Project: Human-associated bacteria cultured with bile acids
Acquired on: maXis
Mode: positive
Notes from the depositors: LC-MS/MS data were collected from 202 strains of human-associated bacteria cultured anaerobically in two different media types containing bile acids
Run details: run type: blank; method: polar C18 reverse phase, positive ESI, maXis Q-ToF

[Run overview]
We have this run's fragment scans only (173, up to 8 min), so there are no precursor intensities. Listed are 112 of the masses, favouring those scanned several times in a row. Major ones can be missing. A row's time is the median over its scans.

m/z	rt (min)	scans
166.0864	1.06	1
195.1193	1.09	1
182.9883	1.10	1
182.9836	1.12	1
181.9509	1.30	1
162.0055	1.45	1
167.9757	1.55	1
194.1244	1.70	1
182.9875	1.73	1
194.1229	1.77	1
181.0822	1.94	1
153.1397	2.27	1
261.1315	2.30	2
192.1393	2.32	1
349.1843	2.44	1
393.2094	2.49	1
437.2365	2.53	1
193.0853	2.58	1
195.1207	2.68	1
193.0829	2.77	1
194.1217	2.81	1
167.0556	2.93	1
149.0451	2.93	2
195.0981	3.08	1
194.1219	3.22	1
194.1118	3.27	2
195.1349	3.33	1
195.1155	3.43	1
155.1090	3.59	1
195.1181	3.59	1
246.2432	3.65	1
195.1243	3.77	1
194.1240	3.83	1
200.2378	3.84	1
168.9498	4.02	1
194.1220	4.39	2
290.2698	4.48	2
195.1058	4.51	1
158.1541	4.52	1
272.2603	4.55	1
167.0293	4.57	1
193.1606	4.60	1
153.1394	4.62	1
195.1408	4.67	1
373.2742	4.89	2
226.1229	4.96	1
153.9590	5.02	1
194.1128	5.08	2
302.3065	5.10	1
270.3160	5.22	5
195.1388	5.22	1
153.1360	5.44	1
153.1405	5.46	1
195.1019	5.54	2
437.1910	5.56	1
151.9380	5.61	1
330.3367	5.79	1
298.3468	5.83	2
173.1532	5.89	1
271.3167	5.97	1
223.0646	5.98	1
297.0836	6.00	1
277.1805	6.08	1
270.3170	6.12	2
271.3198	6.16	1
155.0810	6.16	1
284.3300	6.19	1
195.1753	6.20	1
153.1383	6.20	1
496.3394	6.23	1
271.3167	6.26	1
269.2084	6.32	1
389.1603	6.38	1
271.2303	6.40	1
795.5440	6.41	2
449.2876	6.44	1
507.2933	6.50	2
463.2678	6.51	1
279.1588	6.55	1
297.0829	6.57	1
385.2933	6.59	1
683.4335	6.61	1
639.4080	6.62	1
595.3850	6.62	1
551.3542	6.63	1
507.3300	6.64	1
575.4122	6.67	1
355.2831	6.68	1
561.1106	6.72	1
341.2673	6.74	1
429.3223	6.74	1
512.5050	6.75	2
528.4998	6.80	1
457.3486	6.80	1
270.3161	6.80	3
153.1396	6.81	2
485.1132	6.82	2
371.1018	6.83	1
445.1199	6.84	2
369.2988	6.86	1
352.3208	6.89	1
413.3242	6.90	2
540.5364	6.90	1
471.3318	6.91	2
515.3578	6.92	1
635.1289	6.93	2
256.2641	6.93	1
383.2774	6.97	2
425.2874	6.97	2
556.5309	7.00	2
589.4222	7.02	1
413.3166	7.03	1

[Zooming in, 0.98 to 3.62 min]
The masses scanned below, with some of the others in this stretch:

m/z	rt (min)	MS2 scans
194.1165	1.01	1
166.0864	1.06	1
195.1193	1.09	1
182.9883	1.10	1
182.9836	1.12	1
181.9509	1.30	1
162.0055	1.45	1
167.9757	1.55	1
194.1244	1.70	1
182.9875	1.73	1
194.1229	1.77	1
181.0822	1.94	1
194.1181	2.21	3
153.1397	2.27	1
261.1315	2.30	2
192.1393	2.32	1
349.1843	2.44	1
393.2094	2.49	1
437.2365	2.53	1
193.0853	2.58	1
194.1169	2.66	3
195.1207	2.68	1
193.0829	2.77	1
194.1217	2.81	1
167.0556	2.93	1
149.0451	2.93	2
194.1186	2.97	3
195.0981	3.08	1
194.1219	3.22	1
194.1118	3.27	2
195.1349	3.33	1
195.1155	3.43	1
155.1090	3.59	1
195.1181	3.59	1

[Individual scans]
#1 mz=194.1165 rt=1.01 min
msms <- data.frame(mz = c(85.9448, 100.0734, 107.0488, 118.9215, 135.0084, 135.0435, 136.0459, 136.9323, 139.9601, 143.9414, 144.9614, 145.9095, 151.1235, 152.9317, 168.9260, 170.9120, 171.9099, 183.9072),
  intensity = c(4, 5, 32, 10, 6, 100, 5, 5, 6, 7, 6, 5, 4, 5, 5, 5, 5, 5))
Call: Composition C11H16NO2+; not identified further. A better scan would help confirm this. Confidence 0.94.
Peak assignments: 135.0435 C8H7O2+; 107.0488 C7H7O+

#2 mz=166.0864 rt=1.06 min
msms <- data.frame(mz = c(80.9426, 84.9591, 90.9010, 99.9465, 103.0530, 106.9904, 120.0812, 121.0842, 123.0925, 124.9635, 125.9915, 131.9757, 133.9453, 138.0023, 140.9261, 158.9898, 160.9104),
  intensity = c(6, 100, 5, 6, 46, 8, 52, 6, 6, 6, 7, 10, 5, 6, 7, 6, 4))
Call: Composition C9H12NO2+; not identified further. A better scan would help confirm this. Some main peaks are unassigned, so the spectrum may be mixed.

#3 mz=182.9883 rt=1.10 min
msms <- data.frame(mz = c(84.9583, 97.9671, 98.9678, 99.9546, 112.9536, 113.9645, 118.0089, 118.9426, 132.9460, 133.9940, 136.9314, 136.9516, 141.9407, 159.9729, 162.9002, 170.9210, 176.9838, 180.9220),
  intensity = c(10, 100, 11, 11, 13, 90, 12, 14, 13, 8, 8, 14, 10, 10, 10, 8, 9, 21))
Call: Likely inorganic or metal-containing ion. Confidence 0.65.

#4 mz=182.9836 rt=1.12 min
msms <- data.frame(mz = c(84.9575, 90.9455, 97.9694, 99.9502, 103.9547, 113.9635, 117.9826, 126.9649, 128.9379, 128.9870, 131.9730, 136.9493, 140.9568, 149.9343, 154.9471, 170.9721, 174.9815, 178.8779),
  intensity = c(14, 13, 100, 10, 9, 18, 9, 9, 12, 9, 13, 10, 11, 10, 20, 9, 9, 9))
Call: Likely inorganic or metal-containing ion. Confidence 0.65.

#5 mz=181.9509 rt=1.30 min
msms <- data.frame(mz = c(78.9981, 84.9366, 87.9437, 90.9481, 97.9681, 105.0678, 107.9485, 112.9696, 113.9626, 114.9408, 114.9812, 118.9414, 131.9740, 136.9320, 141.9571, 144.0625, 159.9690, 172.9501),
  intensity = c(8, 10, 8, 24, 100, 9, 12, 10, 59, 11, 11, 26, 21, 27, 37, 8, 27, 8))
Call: Likely inorganic or metal-containing ion. Confidence 0.65.

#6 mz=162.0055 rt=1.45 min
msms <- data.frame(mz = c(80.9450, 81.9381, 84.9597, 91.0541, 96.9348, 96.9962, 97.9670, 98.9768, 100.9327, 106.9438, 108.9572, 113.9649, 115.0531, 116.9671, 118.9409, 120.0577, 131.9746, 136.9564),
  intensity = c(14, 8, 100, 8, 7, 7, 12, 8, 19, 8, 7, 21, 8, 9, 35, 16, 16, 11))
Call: Likely inorganic or metal-containing ion. Confidence 0.65.

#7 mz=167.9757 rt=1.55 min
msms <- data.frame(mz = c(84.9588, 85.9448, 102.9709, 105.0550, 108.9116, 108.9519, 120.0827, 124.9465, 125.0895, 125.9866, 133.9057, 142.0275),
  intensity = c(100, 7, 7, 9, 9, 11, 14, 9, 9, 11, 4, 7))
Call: Likely inorganic or metal-containing ion. Confidence 0.65.

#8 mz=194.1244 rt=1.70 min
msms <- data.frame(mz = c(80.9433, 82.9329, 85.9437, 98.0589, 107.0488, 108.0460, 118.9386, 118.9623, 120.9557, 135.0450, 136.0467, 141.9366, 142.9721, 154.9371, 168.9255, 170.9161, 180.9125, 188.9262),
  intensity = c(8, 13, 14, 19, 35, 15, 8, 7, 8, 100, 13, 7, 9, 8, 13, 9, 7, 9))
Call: Unassigned.

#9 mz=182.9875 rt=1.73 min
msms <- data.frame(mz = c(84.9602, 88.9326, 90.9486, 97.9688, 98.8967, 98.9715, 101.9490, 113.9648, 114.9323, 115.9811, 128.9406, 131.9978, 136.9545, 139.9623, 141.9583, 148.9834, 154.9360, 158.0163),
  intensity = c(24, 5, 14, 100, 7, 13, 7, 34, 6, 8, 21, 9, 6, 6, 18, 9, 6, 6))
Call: Ion formula probably C9H4NaOS+. A better scan would help confirm this. Some main peaks are unassigned, so the spectrum may be mixed.

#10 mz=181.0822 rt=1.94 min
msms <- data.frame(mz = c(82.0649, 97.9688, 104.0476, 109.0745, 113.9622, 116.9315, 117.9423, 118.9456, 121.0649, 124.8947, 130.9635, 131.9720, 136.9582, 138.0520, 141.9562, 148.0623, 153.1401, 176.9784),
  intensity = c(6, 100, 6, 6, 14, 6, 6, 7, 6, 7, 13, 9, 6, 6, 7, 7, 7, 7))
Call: Likely inorganic or metal-containing ion. A better scan would help confirm this. Confidence 0.78.

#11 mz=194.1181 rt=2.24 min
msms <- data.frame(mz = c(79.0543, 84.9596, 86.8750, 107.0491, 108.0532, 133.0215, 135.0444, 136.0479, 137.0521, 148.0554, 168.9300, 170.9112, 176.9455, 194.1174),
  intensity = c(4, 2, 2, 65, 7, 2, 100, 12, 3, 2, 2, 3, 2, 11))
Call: Composition C11H16NO2+; not identified further. A better scan would help confirm this. Confidence 0.97.
Peak assignments: 194.1174 C11H16NO2+ (precursor); 135.0444 C8H7O2+; 107.0491 C7H7O+; 79.0543 C6H7+

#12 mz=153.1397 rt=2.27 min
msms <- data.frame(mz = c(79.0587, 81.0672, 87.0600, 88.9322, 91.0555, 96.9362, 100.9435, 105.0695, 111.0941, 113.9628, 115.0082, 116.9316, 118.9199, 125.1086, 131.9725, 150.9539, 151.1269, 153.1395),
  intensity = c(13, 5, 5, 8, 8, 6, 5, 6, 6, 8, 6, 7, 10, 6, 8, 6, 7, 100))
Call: Composition C9H17N2+; not identified further. A better scan would help confirm this.

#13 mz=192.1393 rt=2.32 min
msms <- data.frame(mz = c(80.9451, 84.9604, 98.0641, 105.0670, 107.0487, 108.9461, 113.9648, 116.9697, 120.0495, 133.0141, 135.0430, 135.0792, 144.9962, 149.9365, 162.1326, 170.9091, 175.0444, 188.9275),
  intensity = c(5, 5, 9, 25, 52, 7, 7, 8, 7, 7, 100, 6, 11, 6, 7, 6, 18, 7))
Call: Composition C12H18NO+; not identified further. A better scan would help confirm this. Some main peaks are unassigned, so the spectrum may be mixed.

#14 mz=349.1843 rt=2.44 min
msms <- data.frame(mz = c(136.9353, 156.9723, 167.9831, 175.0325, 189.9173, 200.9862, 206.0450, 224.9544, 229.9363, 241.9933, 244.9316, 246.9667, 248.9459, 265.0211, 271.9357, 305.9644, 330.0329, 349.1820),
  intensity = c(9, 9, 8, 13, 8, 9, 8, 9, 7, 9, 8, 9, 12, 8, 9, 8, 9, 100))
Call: Ion formula probably C18H23F2N4O+. A better scan would help confirm this.

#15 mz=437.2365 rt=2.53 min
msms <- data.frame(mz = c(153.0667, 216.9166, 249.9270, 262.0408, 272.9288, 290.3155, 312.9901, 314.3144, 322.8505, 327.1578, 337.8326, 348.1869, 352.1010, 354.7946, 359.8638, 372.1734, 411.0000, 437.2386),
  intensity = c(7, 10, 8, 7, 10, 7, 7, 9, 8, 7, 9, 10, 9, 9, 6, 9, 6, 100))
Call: Composition C19H34N4NaO6+; not identified further. This ion alone may not settle the call.

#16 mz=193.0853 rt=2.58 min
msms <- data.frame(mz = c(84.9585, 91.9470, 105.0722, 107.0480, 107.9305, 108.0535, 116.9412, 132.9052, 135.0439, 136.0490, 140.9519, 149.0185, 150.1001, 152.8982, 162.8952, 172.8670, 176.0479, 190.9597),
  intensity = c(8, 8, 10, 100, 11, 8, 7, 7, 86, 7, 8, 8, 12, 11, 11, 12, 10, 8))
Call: Composition C11H13O3+; not identified further. A better scan would help confirm this.

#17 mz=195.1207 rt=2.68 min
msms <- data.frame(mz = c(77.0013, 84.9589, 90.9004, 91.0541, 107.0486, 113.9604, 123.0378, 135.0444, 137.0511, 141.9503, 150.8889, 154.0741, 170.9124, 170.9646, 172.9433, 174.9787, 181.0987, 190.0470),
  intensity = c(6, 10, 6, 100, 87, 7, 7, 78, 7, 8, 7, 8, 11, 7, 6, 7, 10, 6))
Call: Ion formula probably C11H16NO2+. What was isolated is the M+1 isotope of that ion. Confidence 0.71.

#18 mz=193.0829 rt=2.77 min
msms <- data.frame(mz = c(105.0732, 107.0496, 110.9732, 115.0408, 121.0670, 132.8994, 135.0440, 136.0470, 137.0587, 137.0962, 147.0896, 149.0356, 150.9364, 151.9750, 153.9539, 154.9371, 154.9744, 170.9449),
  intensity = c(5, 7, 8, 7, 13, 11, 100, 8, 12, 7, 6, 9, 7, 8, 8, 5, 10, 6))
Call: Ion formula probably C9H14NaO3+. This ion alone may not settle the call.

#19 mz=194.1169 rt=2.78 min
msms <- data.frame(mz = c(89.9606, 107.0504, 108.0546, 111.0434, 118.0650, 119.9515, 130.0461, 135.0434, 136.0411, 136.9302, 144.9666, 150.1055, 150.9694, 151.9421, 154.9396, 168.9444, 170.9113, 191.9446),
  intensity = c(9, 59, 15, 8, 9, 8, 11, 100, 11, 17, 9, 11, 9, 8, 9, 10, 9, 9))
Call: Ion formula probably C11H16NO2+.

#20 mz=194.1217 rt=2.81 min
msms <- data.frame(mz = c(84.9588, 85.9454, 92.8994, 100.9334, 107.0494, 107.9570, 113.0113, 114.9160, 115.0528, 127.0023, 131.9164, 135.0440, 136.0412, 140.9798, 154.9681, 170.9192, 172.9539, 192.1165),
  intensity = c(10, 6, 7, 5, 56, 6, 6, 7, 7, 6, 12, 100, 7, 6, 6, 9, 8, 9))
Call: Unassigned.

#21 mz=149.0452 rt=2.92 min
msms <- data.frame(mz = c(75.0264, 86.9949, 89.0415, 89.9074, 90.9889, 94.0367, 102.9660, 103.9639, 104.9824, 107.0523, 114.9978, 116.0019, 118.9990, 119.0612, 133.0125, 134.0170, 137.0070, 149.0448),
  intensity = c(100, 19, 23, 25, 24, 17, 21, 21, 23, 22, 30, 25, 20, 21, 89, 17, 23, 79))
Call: Ion formula probably C6H13S2+. Some main peaks are unassigned, so the spectrum may be mixed.

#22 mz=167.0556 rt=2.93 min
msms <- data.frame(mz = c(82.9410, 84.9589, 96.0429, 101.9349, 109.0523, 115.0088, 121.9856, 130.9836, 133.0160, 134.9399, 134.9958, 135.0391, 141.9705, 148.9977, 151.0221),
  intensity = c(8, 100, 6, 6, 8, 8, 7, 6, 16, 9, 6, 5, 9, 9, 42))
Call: Ion formula probably C5H11O6+. A better scan would help confirm this. Some main peaks are unassigned, so the spectrum may be mixed.

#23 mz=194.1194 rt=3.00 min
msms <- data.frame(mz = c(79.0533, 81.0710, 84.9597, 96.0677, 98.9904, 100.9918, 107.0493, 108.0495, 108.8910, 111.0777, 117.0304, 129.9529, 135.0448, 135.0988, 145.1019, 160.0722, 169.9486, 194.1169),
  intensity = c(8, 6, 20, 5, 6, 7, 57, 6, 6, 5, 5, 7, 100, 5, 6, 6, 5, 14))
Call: Neutral losses: C3H9N to 135.0448. By mass alone: 145.1019 C11H13+, 107.0493 C7H7O+.

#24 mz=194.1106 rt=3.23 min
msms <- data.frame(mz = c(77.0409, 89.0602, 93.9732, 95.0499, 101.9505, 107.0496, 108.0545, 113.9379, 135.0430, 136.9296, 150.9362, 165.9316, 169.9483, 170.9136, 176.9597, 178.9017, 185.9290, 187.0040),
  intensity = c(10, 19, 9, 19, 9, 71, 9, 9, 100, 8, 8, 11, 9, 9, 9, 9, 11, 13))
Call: No annotation.

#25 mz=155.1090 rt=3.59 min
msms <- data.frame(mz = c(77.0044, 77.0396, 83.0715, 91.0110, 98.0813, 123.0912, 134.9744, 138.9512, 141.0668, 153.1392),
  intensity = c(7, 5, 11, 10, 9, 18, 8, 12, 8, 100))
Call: Not annotated.

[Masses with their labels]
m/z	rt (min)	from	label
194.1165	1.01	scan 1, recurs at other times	probably C11H16NO2+ (perhaps background, or a peak's tail)
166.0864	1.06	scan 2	probably C9H12NO2+ (the spectrum may be mixed)
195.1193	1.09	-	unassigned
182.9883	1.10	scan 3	probably an inorganic or metal-containing ion
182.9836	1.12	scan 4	probably an inorganic or metal-containing ion
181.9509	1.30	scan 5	probably an inorganic or metal-containing ion
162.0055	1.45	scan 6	probably an inorganic or metal-containing ion
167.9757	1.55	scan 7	probably an inorganic or metal-containing ion
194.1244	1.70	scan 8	unassigned
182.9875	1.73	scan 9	tentatively C9H4NaOS+ (the spectrum may be mixed)
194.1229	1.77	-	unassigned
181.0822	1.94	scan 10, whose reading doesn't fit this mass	unassigned
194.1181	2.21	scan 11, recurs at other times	probably C11H16NO2+ (perhaps background, or a peak's tail)
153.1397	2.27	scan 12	probably C9H17N2+
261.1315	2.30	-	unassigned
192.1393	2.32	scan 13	probably C12H18NO+ (the spectrum may be mixed)
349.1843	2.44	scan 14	tentatively C18H23F2N4O+
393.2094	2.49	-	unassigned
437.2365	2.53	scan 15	probably C19H34N4NaO6+
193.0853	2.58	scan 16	probably C11H13O3+
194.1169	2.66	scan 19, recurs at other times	tentatively C11H16NO2+ (perhaps background, or a peak's tail)
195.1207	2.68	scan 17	perhaps an isotope peak of C11H16NO2+
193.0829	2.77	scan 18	tentatively C9H14NaO3+
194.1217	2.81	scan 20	unassigned
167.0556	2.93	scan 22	tentatively C5H11O6+ (the spectrum may be mixed)
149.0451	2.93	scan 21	tentatively C6H13S2+ (the spectrum may be mixed)
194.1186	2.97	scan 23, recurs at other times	unassigned (perhaps background, or a peak's tail)
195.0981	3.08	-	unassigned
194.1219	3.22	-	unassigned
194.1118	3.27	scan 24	unassigned
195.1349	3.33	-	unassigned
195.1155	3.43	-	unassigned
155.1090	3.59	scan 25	unassigned
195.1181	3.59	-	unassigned